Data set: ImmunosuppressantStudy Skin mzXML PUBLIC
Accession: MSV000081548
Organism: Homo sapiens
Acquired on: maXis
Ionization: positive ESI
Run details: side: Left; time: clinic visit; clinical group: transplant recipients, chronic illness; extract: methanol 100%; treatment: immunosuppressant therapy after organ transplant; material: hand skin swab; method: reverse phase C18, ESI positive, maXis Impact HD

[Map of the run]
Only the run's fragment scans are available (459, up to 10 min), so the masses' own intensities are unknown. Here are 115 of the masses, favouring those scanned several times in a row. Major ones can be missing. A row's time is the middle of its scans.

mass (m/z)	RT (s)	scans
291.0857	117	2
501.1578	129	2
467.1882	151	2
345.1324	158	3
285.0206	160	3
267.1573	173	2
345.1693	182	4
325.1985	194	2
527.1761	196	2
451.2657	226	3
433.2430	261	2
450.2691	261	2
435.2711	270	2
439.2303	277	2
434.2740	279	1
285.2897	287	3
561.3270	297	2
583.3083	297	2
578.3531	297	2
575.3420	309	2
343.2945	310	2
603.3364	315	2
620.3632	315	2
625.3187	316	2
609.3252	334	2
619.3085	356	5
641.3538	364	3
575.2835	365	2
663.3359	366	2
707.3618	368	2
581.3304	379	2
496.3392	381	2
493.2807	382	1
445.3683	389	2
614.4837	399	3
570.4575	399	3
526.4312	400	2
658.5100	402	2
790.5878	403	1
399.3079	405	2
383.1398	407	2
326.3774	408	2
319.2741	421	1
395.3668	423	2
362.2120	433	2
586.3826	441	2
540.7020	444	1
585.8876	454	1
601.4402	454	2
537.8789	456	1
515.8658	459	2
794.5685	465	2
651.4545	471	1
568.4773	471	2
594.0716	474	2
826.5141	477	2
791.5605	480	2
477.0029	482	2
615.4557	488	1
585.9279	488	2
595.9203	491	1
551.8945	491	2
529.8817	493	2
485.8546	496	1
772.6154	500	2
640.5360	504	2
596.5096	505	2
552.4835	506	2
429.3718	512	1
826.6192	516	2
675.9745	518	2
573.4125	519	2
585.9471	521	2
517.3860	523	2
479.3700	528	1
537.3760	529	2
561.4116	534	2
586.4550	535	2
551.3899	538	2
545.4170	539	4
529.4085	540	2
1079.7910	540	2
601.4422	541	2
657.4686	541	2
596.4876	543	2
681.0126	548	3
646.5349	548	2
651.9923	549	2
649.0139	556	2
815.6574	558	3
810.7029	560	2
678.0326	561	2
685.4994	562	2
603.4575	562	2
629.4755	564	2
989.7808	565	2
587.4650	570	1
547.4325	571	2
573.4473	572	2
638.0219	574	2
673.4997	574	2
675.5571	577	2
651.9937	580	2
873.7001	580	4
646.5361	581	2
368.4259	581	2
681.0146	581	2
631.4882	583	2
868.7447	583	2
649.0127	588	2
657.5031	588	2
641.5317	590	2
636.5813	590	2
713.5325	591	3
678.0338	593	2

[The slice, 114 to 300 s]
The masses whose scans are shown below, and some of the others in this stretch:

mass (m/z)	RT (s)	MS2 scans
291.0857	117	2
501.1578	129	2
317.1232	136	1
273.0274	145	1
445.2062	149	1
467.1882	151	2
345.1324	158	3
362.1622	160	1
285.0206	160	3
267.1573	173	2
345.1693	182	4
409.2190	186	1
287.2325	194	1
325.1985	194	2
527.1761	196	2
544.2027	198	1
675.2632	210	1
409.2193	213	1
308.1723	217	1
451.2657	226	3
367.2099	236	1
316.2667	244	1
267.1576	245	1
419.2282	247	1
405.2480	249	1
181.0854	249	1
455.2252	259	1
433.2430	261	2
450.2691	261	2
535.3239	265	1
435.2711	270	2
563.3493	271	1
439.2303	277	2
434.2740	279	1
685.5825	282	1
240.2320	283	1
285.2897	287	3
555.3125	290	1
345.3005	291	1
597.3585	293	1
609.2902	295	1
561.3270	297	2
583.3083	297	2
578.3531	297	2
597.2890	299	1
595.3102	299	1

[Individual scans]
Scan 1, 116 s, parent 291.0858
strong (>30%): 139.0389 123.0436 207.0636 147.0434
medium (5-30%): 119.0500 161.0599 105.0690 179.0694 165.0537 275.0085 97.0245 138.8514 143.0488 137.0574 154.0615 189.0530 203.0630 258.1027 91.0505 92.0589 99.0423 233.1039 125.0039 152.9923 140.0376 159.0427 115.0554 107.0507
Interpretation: Fragments: 147.0434 C9H7O2+, 139.0389 C7H7O3+, 123.0436 C7H7O2+. Likely epicatechin, Oc1cc(O)c2c(c1)OC(c1ccc(O)c(O)c1)C(O)C2 (C15H14O6, [M+H]+). Class: Flavonoids.
Structure candidates for C15H14O6 [M+H]+, most likely first:
- epicatechin, Oc1cc(O)c2c(c1)OC(c1ccc(O)c(O)c1)C(O)C2 0.79
- something else 0.21

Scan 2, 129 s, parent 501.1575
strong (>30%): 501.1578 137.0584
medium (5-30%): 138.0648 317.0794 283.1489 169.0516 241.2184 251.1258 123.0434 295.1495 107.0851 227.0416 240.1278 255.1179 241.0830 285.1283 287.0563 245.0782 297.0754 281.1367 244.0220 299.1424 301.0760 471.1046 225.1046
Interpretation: Best ion formula, uncertain: C20H30NaO13+. This scan alone may not settle the call.

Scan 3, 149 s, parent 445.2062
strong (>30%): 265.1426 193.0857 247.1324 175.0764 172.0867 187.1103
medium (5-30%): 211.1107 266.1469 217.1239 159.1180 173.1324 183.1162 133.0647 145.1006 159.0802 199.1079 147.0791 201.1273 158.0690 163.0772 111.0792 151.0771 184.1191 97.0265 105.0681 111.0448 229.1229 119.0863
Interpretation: Assigned ions: 265.1426 C15H21O4+, 247.1324 C15H19O3+, 211.1107 C15H15O+, 193.0857 C11H13O3+, 175.0764 C11H11O2+, 173.1324 C13H17+. [M+H]+ of C21H32O10; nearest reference C1(O)C(OC2CC3(C)COC(C)(C2)C3(O)C=CC(C)=CC(=O)O)OC(CO)C(O)C1O, or a close isomer.

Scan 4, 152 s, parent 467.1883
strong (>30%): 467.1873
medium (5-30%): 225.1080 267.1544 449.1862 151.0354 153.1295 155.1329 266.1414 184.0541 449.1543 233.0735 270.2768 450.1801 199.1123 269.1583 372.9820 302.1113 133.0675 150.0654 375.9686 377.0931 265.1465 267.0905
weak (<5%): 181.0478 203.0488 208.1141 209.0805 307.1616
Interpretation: Comes out with scan 3, and the two masses fit one molecule, C21H32O10, as [M+H]+ there and [M+Na]+ here. That would make the ion C21H32NaO10+.

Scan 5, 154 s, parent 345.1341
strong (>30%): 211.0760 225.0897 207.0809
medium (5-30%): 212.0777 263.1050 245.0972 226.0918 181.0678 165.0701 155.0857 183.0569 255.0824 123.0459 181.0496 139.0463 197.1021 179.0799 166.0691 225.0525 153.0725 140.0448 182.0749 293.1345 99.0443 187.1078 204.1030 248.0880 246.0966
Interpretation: Ion C19H21O6+, likely [M+H]+ of C19H20O6; structure open. This scan alone may not settle the call.

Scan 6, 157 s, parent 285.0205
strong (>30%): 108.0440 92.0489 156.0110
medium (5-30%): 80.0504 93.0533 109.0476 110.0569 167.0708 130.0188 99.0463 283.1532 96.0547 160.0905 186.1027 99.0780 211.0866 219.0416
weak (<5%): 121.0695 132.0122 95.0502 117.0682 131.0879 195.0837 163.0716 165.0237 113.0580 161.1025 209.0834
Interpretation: Fragment formulas: 156.0110 C6H6NO2S+, 132.0122 C4H6NO2S+, 108.0440 C6H6NO+, 96.0547 C4H6N3+, 92.0489 C6H6N+, 80.0504 C5H6N+. Likely Sulfachloropyridazine, Nc1ccc(S(=O)(=O)Nc2ccc(Cl)nn2)cc1 (C10H9ClN4O2S, [M+H]+).
Structure candidates for C10H9ClN4O2S [M+H]+, most likely first:
- Sulfachloropyridazine, Nc1ccc(S(=O)(=O)Nc2ccc(Cl)nn2)cc1 0.85
- Sulfaclozine, Nc1ccc(S(=O)(=O)Nc2cncc(Cl)n2)cc1 0.05
- something else 0.10

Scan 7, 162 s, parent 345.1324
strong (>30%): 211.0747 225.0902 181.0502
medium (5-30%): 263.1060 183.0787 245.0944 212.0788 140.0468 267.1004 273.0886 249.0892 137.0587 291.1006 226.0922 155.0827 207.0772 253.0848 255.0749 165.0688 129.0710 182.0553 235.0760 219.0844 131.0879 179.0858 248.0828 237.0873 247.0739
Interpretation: Ion C19H21O6+, likely [M+H]+ of C19H20O6; structure open. This scan alone may not settle the call.
Structure candidates for C19H20O6 [M+H]+, most likely first:
- carpinontriol B, O=C1CCc2ccc(O)c(c2)-c2cc(ccc2O)CC(O)C(O)C1O 0.13
- Carpinontriol A, O=C1CC(O)C(O)Cc2ccc(O)c(c2)-c2cc(ccc2O)CC1O 0.10
- O=C1CC(O)Cc2ccc(O)c(c2)-c2cc(ccc2O)CC(O)C1O 0.04
- something else 0.73

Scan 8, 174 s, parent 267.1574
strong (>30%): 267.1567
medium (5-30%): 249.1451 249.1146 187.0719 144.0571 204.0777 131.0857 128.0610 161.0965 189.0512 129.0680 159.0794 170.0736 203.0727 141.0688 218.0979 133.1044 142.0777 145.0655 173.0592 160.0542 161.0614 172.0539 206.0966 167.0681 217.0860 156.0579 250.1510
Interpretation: Fragments with one fitting formula: 131.0857 C10H11+.

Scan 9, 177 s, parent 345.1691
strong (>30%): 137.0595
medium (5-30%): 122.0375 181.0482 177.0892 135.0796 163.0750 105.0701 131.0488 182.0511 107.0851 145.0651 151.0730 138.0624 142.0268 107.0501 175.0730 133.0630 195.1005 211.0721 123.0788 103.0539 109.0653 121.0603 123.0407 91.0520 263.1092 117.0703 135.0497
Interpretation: Assigned product ions: 163.0750 C10H11O2+, 137.0595 C8H9O2+, 135.0796 C9H11O+, 105.0701 C8H9+. Ion C20H25O5+, likely [M+H]+ of C20H24O5; structure open.
Structure candidates, most likely first:
- 3,4-Divanillyltetrahydrofuran, COc1cc(CC2COCC2Cc2ccc(O)c(OC)c2)ccc1O as [M+H]+ 0.41
- Secoisolariciresinol, COc1cc(CC(CO)C(CO)Cc2ccc(O)c(OC)c2)ccc1O as [M+H-H2O]+ 0.15
- C=C(Cc1ccc(O)c(OC)c1)C(CO)Cc1ccc(O)c(OC)c1 as [M+H]+ 0.05
- CC=Cc1cc(OC)c(O)c(C(CO)Cc2ccc(O)c(OC)c2)c1 as [M+H]+ 0.03
- something else 0.36

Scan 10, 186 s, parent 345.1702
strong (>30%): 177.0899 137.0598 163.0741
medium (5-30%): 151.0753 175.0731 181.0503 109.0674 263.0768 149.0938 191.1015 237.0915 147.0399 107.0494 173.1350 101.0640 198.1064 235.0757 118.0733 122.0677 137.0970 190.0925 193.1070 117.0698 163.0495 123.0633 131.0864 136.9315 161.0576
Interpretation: Peaks explained: 181.0503 C9H9O4+, 177.0899 C11H13O2+, 151.0753 C9H11O2+, 137.0598 C8H9O2+. Ion C20H25O5+, likely [M+H]+ of C20H24O5; structure open.

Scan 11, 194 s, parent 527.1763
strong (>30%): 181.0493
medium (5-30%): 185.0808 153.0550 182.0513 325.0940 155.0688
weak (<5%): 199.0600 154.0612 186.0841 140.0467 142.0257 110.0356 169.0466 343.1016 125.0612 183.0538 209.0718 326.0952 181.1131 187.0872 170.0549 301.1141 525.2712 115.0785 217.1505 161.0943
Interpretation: Assigned product ions: 325.0940 C15H17O8+, 185.0808 C9H13O4+, 181.0493 C9H9O4+, 153.0550 C8H9O3+. Tentatively COc1cc(C(=O)OCC2OC(Oc3cc(OC)c(OC)c(OC)c3)C(O)C(O)C2O)cc(OC)c1O or a related isomer (C24H30O13, [M+H]+). Class: Tannins.
Structure candidates for C24H30O13 [M+H]+, most likely first:
- COc1cc(C(=O)OCC2OC(Oc3cc(OC)c(OC)c(OC)c3)C(O)C(O)C2O)cc(OC)c1O 0.12
- COc1cc(OC)c(OC2OC(COC(=O)c3cc(OC)c(O)c(OC)c3)C(O)C(O)C2O)c(OC)c1 (in silico) 0.04
- something else 0.84

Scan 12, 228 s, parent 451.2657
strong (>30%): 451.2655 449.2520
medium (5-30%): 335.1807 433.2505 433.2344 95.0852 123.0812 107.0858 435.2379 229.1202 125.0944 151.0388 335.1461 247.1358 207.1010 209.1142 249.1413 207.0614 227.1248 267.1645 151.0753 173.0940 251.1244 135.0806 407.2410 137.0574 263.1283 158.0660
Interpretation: Fragments with one fitting formula: 123.0812 C8H11O+, 107.0858 C8H11+, 95.0852 C7H11+.

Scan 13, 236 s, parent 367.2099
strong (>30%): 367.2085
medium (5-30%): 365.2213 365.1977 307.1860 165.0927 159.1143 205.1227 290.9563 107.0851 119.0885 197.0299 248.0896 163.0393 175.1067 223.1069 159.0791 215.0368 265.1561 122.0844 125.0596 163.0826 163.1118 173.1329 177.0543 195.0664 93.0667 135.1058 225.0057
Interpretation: Best ion formula, uncertain: C18H32NaO6+. The call may need more than this one scan.

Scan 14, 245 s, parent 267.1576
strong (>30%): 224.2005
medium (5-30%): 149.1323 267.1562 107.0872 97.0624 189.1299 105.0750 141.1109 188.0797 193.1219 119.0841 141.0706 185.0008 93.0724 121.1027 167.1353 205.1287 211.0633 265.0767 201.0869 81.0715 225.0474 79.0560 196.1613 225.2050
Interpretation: Fragments with one fitting formula: 149.1323 C11H17+.

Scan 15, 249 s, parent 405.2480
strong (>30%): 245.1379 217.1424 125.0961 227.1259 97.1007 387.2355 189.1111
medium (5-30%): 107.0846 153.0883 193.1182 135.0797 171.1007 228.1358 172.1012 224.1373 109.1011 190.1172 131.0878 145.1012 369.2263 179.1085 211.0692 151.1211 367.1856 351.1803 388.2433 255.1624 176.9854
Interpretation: Assigned product ions: 245.1379 C12H21O5+, 217.1424 C11H21O4+, 125.0961 C8H13O+, 97.1007 C7H13+. Ion C20H37O8+, likely [M+H]+ of C20H36O8; structure open.

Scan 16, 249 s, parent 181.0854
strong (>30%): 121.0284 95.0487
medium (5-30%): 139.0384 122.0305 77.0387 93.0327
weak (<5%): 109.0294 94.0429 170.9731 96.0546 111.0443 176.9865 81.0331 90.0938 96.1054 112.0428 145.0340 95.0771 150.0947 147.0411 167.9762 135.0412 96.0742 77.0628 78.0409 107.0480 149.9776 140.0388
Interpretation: Assigned product ions: 139.0384 C7H7O3+, 121.0284 C7H5O2+, 109.0294 C6H5O2+, 95.0487 C6H7O+, 93.0327 C6H5O+, 77.0387 C6H5+. Ion C10H13O3+, likely [M+H]+ of C10H12O3; structure open.
Structure candidates for C10H12O3 [M+H]+, most likely first:
- Isopropylparaben, CC(C)OC(=O)c1ccc(O)cc1 0.48
- Propylparaben, CCCOC(=O)c1ccc(O)cc1 0.32
- something else 0.20

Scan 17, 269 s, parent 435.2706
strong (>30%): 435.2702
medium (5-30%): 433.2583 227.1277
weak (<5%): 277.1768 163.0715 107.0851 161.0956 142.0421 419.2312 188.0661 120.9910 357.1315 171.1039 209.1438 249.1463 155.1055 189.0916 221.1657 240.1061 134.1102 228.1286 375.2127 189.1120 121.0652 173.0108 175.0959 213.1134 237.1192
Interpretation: Fragments with one fitting formula: 121.0652 C8H9O+, 107.0851 C8H11+.

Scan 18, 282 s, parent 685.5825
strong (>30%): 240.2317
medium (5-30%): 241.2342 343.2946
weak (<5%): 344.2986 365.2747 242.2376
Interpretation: Fragments: 343.2946 C19H39N2O3+, 240.2317 C15H30NO+. Ion formula C38H77N4O6+; adduct and structure open.

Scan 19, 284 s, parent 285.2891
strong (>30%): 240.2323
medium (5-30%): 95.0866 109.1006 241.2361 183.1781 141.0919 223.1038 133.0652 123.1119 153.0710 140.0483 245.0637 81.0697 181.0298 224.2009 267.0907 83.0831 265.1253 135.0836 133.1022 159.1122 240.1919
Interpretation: Tentatively N-[3-(Dimethylamino)propyl]dodecanamide, CCCCCCCCCCCC(=O)NCCCN(C)C or a related isomer (C17H36N2O, [M+H]+).
Structure candidates for C17H36N2O [M+H]+, most likely first:
- N-[3-(Dimethylamino)propyl]dodecanamide, CCCCCCCCCCCC(=O)NCCCN(C)C 0.36
- N-[2-(dimethylamino)ethyl]tridecanamide, CCCCCCCCCCCCC(=O)NCCN(C)C 0.05
- N-[3-(ethylamino)propyl]dodecanamide, CCCCCCCCCCCC(=O)NCCCNCC 0.03
- something else 0.56

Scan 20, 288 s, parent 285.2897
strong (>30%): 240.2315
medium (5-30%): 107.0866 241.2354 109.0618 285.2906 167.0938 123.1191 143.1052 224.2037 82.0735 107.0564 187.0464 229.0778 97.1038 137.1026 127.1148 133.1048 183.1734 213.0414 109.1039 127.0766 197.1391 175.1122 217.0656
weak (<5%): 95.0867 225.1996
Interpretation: Peaks explained: 240.2315 C15H30NO+, 183.1734 C12H23O+, 107.0866 C8H11+. Ion C17H37N2O+, likely [M+H]+ of C17H36N2O; structure open.
Structure candidates for C17H36N2O [M+H]+, most likely first:
- N-[3-(Dimethylamino)propyl]dodecanamide, CCCCCCCCCCCC(=O)NCCCN(C)C 0.08
- N-[2-(dimethylamino)ethyl]tridecanamide, CCCCCCCCCCCCC(=O)NCCN(C)C 0.05
- something else 0.87

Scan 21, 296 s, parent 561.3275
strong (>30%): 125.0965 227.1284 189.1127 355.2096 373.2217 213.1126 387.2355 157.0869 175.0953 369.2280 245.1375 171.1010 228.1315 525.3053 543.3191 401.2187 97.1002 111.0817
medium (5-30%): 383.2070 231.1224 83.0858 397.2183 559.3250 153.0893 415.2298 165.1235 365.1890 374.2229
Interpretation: Fragment formulas: 355.2096 C19H31O6+, 227.1284 C12H19O4+, 189.1127 C9H17O4+, 125.0965 C8H13O+. Best ion formula, uncertain: C28H49O11+.

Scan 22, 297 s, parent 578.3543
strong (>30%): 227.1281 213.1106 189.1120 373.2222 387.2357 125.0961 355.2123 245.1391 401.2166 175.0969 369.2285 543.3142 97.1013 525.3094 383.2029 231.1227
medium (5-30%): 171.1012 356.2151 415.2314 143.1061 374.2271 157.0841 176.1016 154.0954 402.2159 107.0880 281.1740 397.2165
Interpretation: Assigned product ions: 387.2357 C20H35O7+, 373.2222 C19H33O7+, 227.1281 C12H19O4+, 189.1120 C9H17O4+. Best ion formula, uncertain: C28H52NO11+.

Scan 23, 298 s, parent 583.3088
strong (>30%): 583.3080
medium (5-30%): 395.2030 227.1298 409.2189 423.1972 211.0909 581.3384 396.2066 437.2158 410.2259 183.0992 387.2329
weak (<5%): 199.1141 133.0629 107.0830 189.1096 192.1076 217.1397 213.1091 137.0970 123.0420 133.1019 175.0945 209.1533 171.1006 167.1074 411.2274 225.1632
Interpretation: Best ion formula, uncertain: C28H48NaO11+.

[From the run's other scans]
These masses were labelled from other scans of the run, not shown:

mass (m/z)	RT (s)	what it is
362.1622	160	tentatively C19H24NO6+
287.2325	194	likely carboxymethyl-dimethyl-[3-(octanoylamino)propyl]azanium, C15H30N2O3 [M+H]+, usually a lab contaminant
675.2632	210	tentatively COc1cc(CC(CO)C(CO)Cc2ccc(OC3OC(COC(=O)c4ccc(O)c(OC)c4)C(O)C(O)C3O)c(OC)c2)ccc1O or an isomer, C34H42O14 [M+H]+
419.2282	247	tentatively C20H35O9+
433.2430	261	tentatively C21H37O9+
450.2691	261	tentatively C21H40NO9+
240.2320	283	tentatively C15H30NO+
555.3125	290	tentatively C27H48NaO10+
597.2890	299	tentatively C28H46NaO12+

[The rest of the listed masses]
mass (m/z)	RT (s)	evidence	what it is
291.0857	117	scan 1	likely epicatechin, C15H14O6 [M+H]+
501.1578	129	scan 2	tentatively C20H30NaO13+
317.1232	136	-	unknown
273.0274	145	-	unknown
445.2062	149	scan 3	tentatively CC(C=CC1(O)C2(C)COC1(C)CC(OC1OC(CO)C(O)C(O)C1O)C2)=CC(=O)O or an isomer, C21H32O10 [M+H]+
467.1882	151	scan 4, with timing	probably [M+Na]+ of the molecule that gives 445.2062 (C21H32O10)
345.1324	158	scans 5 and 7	probably C19H20O6 [M+H]+
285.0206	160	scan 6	likely Sulfachloropyridazine, C10H9ClN4O2S [M+H]+, often an added standard
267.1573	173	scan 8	unknown
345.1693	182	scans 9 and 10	probably C20H24O5 [M+H]+
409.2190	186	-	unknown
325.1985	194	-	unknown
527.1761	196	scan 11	tentatively COc1cc(C(=O)OCC2OC(Oc3cc(OC)c(OC)c(OC)c3)C(O)C(O)C2O)cc(OC)c1O or an isomer, C24H30O13 [M+H]+
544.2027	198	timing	probably [M+NH4]+ of the molecule that gives 527.1761 (C24H30O13)
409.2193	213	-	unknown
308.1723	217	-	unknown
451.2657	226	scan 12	unknown
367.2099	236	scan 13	tentatively C18H32NaO6+
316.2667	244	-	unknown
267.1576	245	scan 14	unknown
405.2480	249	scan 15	probably C20H36O8 [M+H]+
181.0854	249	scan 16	probably C10H12O3 [M+H]+
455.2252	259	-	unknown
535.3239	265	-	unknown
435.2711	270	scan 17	unknown
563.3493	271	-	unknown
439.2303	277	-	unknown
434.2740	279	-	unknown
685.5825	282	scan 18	C38H77N4O6+
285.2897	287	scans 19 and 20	tentatively N-[3-(Dimethylamino)propyl]dodecanamide or an isomer, C17H36N2O [M+H]+, usually a lab contaminant
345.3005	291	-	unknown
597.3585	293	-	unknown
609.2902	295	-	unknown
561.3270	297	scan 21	tentatively C28H49O11+
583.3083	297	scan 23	tentatively C28H48NaO11+
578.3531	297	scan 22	tentatively C28H52NO11+
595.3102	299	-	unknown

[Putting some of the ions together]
- At 149 s, 2 masses probably come from one molecule, tentatively CC(C=CC1(O)C2(C)COC1(C)CC(OC1OC(CO)C(O)C(O)C1O)C2)=CC(=O)O or an isomer (C21H32O10): 445.2062 [M+H]+ and 467.1882 [M+Na]+.
- At 196 s, 2 masses probably come from one molecule, tentatively COc1cc(C(=O)OCC2OC(Oc3cc(OC)c(OC)c(OC)c3)C(O)C(O)C2O)cc(OC)c1O or an isomer (C24H30O13): 527.1761 [M+H]+ and 544.2027 [M+NH4]+.